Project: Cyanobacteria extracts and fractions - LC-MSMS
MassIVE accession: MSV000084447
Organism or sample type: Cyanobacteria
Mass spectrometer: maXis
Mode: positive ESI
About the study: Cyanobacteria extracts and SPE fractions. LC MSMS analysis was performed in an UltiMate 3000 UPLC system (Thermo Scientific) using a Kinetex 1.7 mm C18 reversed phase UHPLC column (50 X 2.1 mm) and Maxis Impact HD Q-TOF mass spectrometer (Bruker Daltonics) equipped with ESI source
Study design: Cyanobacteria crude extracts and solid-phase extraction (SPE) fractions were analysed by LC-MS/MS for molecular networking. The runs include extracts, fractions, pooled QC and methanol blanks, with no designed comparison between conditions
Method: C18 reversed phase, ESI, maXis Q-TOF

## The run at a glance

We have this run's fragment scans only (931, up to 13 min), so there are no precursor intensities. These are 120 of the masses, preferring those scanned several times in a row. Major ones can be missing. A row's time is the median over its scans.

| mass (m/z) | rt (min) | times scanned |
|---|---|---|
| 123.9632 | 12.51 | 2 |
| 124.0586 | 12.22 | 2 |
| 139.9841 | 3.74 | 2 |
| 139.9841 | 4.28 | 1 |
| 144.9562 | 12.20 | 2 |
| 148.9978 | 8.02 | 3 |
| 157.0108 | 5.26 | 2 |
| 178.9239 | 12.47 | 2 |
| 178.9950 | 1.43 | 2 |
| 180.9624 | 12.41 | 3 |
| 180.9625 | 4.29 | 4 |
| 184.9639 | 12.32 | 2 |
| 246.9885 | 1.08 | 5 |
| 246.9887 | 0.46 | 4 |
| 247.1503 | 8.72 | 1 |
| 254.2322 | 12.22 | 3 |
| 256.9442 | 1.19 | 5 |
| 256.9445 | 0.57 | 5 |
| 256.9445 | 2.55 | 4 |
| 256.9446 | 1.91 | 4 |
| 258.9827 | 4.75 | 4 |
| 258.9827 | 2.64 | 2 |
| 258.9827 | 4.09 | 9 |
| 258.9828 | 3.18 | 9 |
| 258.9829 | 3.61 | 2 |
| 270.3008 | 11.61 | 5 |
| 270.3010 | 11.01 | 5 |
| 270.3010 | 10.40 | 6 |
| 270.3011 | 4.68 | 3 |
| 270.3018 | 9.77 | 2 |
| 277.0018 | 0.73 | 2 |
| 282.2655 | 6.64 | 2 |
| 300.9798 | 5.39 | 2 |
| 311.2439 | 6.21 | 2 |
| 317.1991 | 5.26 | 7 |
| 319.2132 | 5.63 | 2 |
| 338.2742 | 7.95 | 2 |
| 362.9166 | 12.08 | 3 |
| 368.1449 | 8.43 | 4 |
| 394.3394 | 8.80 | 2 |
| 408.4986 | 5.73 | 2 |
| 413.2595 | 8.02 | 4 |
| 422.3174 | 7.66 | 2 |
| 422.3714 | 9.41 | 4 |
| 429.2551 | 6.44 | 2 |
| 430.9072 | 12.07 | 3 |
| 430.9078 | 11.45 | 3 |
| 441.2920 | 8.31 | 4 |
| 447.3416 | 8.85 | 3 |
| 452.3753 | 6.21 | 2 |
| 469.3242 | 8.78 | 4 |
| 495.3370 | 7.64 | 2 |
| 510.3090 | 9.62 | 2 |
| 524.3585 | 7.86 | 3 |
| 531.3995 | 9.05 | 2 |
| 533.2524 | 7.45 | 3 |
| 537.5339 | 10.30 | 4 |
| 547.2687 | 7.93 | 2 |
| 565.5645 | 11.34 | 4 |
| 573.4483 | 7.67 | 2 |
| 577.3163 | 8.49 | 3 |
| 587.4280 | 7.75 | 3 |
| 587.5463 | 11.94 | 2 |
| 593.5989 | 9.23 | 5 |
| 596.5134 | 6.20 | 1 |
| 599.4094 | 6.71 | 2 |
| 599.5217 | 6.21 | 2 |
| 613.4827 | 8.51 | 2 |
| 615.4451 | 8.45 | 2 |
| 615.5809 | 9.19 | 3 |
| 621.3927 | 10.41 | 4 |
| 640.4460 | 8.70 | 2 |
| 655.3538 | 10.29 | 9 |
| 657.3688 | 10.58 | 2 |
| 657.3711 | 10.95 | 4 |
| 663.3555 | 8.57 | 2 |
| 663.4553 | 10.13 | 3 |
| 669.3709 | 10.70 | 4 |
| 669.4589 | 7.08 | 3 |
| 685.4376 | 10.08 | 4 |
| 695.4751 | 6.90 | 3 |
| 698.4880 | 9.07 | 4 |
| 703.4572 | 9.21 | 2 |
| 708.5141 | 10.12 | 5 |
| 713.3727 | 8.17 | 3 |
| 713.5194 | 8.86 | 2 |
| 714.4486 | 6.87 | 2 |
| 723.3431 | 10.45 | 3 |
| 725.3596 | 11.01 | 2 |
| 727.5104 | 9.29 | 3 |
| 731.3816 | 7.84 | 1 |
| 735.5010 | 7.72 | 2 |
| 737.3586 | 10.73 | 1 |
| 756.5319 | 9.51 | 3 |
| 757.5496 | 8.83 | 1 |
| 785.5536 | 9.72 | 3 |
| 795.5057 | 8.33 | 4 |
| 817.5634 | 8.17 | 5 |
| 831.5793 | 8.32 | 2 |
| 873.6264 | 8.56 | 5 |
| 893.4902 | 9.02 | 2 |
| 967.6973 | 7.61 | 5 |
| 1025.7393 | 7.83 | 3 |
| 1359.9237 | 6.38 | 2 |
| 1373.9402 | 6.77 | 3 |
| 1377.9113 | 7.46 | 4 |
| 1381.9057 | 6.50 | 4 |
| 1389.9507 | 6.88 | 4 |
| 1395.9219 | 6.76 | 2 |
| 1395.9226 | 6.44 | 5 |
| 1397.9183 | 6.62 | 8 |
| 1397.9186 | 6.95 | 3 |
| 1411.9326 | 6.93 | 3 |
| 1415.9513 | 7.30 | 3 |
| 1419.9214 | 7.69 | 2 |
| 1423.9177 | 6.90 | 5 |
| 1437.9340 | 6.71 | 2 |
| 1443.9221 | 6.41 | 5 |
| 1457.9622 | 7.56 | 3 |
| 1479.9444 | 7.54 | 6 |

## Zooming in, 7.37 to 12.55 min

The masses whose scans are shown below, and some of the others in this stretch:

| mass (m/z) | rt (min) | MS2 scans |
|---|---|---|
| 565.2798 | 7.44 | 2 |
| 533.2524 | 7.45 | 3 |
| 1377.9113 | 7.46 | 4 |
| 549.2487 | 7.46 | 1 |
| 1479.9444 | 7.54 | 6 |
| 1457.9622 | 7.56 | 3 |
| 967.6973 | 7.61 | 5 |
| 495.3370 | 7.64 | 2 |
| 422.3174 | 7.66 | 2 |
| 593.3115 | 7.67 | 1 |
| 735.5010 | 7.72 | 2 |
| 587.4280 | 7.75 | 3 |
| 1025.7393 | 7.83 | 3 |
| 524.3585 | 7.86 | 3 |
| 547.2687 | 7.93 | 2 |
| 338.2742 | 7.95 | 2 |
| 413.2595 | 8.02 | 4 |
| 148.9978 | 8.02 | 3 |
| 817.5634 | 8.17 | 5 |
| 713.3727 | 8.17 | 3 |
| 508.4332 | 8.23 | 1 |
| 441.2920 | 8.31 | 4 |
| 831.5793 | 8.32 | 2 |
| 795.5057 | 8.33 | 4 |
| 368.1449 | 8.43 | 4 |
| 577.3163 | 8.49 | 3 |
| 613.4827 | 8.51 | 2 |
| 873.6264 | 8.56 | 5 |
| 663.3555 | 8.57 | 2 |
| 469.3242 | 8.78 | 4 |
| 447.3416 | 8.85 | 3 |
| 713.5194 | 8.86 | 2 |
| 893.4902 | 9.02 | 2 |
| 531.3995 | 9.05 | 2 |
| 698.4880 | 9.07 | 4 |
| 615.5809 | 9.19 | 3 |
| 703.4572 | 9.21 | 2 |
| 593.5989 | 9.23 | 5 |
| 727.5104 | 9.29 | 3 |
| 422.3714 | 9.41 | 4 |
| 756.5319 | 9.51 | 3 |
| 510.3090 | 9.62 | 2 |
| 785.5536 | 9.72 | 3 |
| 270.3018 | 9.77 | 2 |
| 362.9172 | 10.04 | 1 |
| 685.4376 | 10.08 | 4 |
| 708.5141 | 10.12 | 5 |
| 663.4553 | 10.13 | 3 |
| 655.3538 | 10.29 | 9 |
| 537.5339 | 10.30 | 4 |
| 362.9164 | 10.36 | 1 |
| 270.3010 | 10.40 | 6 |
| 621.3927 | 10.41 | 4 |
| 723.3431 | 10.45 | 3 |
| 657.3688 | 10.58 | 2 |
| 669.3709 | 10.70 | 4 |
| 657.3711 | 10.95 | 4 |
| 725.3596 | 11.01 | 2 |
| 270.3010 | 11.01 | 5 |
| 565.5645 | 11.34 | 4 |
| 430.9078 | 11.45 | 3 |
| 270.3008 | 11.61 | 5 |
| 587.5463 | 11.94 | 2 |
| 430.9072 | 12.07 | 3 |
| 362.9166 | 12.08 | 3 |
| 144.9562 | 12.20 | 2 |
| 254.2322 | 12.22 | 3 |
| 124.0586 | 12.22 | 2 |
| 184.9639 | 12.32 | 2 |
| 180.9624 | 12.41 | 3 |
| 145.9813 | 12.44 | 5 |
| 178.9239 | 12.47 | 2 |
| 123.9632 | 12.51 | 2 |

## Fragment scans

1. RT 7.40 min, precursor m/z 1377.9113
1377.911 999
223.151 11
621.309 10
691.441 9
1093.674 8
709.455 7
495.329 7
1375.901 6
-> Ion formula probably C74H130NaO21+. This ion alone may not settle the call.

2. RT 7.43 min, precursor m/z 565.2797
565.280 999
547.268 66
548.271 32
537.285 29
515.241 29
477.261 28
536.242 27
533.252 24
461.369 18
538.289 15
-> Losses from the precursor: H2O to 547.268, CO to 537.285, CH4O to 533.252. C34H37N4O4+; most likely C34H36N4O4 as [M+H]+. No structure assigned. Class: Tetrapyrroles and derivatives.
Chance of each structure for C34H36N4O4 [M+H]+:
C=Cc1c2[nH]c(c1C)C=C1NC(=C(CC)C1C)C1=c3[nH]c(c(C)c3C(=O)C1C(=O)OC)=Cc1[nH]c(c(=CO)c1CC)=C2 (14%)
none of these (86%)

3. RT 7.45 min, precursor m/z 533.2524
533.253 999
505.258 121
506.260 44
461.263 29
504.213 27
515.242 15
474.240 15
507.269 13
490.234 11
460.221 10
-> Losses from the precursor: H2O to 515.242, CO to 505.258. No confident formula. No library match.

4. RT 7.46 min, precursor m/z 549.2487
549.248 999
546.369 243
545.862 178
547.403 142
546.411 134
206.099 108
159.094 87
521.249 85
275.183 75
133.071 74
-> Losses from the precursor: CO to 521.249. No confident formula. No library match.

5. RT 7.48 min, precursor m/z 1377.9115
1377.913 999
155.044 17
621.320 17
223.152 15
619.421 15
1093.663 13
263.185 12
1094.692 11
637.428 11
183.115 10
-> Ion formula probably C74H130NaO21+. This ion alone may not settle the call.

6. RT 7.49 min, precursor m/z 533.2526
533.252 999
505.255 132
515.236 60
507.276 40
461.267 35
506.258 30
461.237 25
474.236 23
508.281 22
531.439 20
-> Losses from the precursor: H2O to 515.236, CO to 505.255. No confident formula. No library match.

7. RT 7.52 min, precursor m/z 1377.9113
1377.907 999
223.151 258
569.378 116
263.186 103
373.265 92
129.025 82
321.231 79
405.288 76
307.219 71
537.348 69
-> Ion formula probably C74H130NaO21+. This ion alone may not settle the call.

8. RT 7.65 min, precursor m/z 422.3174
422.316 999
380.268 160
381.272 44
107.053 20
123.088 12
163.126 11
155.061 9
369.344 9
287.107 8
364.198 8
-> Losses from the precursor: C3H6 to 380.268. Assigned ions: 380.268 C24H34N3O+, 155.061 C10H7N2+. Ion formula probably C27H40N3O+.

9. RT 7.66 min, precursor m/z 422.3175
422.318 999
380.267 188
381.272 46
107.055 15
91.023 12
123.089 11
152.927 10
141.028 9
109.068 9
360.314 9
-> Losses from the precursor: C3H6 to 380.267. Ion formula probably C27H40N3O+.

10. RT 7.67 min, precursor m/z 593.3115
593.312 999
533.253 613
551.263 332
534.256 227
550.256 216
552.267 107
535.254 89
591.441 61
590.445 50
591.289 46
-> Losses from the precursor: C3H6 to 551.263. Formula candidates: C27H49N2O10S+, score 0.15. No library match.

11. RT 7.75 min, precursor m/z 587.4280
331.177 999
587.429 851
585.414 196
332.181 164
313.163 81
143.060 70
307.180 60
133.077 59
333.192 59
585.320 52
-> Formula candidates: C31H59N2O8+, score 0.13. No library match.

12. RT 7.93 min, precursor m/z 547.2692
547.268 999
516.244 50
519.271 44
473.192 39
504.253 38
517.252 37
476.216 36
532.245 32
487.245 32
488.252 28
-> Losses from the precursor: CO to 519.271, CH2O to 517.252, C2H4O2 to 487.245. No confident formula. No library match.

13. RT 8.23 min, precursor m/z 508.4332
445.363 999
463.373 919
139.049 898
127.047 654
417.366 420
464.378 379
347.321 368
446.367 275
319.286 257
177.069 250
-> Losses from the precursor: C2H7N to 463.373, C3H9NO2 to 417.366. No confident formula. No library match.

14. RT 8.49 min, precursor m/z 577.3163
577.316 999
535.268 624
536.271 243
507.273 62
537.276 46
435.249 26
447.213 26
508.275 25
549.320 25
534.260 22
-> Losses from the precursor: C3H6 to 535.268. Formula candidates: C33H46NaO7+, score 0.13. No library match.

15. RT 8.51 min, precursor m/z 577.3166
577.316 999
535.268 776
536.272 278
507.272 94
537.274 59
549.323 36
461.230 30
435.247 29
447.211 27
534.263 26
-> Losses from the precursor: C3H6 to 535.268. Formula candidates: C33H46NaO7+, score 0.08. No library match.

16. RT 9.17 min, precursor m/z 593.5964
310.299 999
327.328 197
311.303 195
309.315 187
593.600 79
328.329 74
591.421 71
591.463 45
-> Formula candidates: C38H77N2O2+, score 0.45. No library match.

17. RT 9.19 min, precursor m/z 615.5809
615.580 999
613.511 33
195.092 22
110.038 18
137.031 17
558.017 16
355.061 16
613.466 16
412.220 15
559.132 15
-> Likely inorganic or metal-containing ion. This scan alone may not settle the call.

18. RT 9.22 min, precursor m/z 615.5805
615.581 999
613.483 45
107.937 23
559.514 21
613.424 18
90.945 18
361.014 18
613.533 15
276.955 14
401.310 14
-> Likely inorganic or metal-containing ion. This scan alone may not settle the call.

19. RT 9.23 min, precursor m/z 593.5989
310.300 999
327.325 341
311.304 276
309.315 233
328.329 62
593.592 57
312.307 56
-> Formula candidates: C38H77N2O2+, score 0.74. The first would be C38H76N2O2 as [M+H]+. If C38H77N2O2+: fragments: 327.325 C21H43O2+, 309.315 C21H41O+. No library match.

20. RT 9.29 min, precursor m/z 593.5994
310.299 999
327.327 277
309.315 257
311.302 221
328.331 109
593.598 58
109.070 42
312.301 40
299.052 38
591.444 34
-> Formula candidates: C38H77N2O2+, score 0.77. The first would be C38H76N2O2 as [M+H]+. If C38H77N2O2+: assigned product ions: 327.327 C21H43O2+, 309.315 C21H41O+. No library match.

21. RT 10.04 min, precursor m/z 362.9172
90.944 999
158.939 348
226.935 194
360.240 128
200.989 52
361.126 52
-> Likely inorganic or metal-containing ion.

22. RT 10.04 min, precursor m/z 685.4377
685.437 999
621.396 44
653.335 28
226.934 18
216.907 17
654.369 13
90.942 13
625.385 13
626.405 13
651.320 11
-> Composition C42H63NaO4P+; not identified further. This ion alone may not settle the call.

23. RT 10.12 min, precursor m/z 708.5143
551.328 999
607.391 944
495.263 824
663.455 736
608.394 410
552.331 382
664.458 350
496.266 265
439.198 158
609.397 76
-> Losses from the precursor: C2H7N to 663.455. Formula candidates: C37H75NO9P+, score 0.10. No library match.

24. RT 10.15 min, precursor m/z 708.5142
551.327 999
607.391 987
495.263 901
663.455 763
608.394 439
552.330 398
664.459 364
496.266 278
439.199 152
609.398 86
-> Losses from the precursor: C2H7N to 663.455. Formula candidates: C37H75NO9P+, score 0.08. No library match.

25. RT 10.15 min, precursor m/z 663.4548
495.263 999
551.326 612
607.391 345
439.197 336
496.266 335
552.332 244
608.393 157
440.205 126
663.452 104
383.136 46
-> Losses from the precursor: C4H8 to 607.391. Peaks explained: 607.391 C38H56O4P+, 551.326 C34H48O4P+, 495.263 C30H40O4P+, 383.136 C22H24O4P+. [M+H]+ of C42H63O4P, probably Tris(2,4-di-tert-butylphenyl)phosphate, CC(C)(C)c1ccc(OP(=O)(Oc2ccc(C(C)(C)C)cc2C(C)(C)C)Oc2ccc(C(C)(C)C)cc2C(C)(C)C)c(C(C)(C)C)c1.
Chance of each structure for C42H63O4P [M+H]+:
Tris(2,4-di-tert-butylphenyl)phosphate, CC(C)(C)c1ccc(OP(=O)(Oc2ccc(C(C)(C)C)cc2C(C)(C)C)Oc2ccc(C(C)(C)C)cc2C(C)(C)C)c(C(C)(C)C)c1 (84%)
none of these (16%)

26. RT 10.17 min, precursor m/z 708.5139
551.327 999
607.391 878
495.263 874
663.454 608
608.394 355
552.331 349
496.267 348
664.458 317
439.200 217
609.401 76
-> Losses from the precursor: C2H7N to 663.454. Formula candidates: C37H76NO7P2+, score 0.11; C37H75NO9P+, score 0.08. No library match.

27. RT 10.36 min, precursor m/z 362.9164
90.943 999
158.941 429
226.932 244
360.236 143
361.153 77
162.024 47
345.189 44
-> Likely inorganic or metal-containing ion.

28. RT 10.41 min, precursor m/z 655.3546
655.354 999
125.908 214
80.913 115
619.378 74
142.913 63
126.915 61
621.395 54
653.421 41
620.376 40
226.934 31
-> Losses from the precursor: HCl to 619.378. Ion formula probably C34H58Cl2NaO6+. This scan alone may not settle the call.

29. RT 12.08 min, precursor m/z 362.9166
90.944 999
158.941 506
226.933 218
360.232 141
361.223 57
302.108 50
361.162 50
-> Likely inorganic or metal-containing ion.

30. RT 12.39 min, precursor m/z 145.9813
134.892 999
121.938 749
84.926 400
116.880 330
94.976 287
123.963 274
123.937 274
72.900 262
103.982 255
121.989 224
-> Likely inorganic or metal-containing ion.

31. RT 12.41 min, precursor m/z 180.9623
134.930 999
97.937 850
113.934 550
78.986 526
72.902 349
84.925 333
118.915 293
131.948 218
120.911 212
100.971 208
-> Likely inorganic or metal-containing ion.

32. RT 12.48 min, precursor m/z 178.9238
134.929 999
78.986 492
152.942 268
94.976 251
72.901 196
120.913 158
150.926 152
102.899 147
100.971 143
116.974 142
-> Likely inorganic or metal-containing ion.

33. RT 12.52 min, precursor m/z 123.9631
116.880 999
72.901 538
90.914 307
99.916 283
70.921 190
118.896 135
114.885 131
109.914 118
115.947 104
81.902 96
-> Likely inorganic or metal-containing ion. This scan alone may not settle the call.

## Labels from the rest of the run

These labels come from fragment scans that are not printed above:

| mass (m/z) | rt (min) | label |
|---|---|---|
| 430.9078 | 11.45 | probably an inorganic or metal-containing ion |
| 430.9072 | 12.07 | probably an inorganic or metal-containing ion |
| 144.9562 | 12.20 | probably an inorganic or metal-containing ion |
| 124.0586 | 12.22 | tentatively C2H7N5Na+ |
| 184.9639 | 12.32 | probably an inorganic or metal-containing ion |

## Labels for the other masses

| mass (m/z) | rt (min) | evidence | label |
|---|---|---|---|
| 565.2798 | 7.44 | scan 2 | probably C34H36N4O4 [M+H]+ |
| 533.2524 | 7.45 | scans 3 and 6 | unassigned |
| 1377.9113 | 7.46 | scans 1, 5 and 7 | tentatively C74H130NaO21+ |
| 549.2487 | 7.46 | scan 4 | unassigned |
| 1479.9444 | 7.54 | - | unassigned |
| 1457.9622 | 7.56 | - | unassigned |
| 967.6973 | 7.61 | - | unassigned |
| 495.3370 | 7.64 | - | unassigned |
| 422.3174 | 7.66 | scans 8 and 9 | tentatively C27H40N3O+ |
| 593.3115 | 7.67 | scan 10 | unassigned |
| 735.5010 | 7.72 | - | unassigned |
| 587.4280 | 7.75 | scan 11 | unassigned |
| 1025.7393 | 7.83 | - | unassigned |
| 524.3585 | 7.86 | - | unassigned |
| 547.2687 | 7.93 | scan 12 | unassigned |
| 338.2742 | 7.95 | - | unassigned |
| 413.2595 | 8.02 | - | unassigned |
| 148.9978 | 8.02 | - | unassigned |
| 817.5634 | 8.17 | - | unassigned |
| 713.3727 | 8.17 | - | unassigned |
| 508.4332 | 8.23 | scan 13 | unassigned |
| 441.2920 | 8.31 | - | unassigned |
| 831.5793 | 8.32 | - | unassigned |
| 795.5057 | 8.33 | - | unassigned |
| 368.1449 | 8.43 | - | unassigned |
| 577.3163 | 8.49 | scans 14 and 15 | unassigned |
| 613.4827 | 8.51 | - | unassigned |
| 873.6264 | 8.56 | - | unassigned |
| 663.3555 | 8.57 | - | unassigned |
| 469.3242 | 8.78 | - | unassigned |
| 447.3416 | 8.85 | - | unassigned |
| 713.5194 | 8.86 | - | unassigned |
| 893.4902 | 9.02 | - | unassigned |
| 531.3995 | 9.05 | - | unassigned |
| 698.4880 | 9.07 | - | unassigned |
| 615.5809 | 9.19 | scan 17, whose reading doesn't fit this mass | unassigned |
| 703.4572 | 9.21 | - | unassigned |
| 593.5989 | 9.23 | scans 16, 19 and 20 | unassigned |
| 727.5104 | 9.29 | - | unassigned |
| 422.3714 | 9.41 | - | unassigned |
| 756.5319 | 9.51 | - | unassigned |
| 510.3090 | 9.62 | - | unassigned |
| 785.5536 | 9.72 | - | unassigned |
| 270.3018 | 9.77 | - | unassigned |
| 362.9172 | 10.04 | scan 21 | probably an inorganic or metal-containing ion |
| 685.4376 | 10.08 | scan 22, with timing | probably [M+Na]+ of the molecule that gives 663.4553 (likely Tris(2,4-di-tert-butylphenyl)phosphate), usually a lab contaminant |
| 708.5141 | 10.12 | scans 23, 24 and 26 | unassigned |
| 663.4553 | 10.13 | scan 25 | likely Tris(2,4-di-tert-butylphenyl)phosphate, C42H63O4P [M+H]+, usually a lab contaminant |
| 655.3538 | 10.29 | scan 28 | tentatively C34H58Cl2NaO6+ |
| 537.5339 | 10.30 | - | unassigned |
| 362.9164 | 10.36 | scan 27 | probably an inorganic or metal-containing ion |
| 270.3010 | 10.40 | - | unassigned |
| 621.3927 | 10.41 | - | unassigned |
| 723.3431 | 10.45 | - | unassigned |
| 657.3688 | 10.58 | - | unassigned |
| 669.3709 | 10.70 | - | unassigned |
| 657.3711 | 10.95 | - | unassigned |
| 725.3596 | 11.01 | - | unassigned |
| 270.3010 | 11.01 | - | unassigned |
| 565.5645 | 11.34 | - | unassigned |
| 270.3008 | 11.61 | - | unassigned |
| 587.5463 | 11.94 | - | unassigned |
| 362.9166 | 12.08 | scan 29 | probably an inorganic or metal-containing ion |
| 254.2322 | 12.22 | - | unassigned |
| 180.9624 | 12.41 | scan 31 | probably an inorganic or metal-containing ion |
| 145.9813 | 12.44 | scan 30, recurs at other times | probably an inorganic or metal-containing ion (perhaps background, or a peak's tail) |
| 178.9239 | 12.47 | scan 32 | probably an inorganic or metal-containing ion |
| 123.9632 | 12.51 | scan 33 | probably an inorganic or metal-containing ion |

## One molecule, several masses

- At 10.13 min, 2 masses probably come from one molecule, likely Tris(2,4-di-tert-butylphenyl)phosphate (C42H63O4P), usually a lab contaminant: 663.4553 [M+H]+ and 685.4376 [M+Na]+.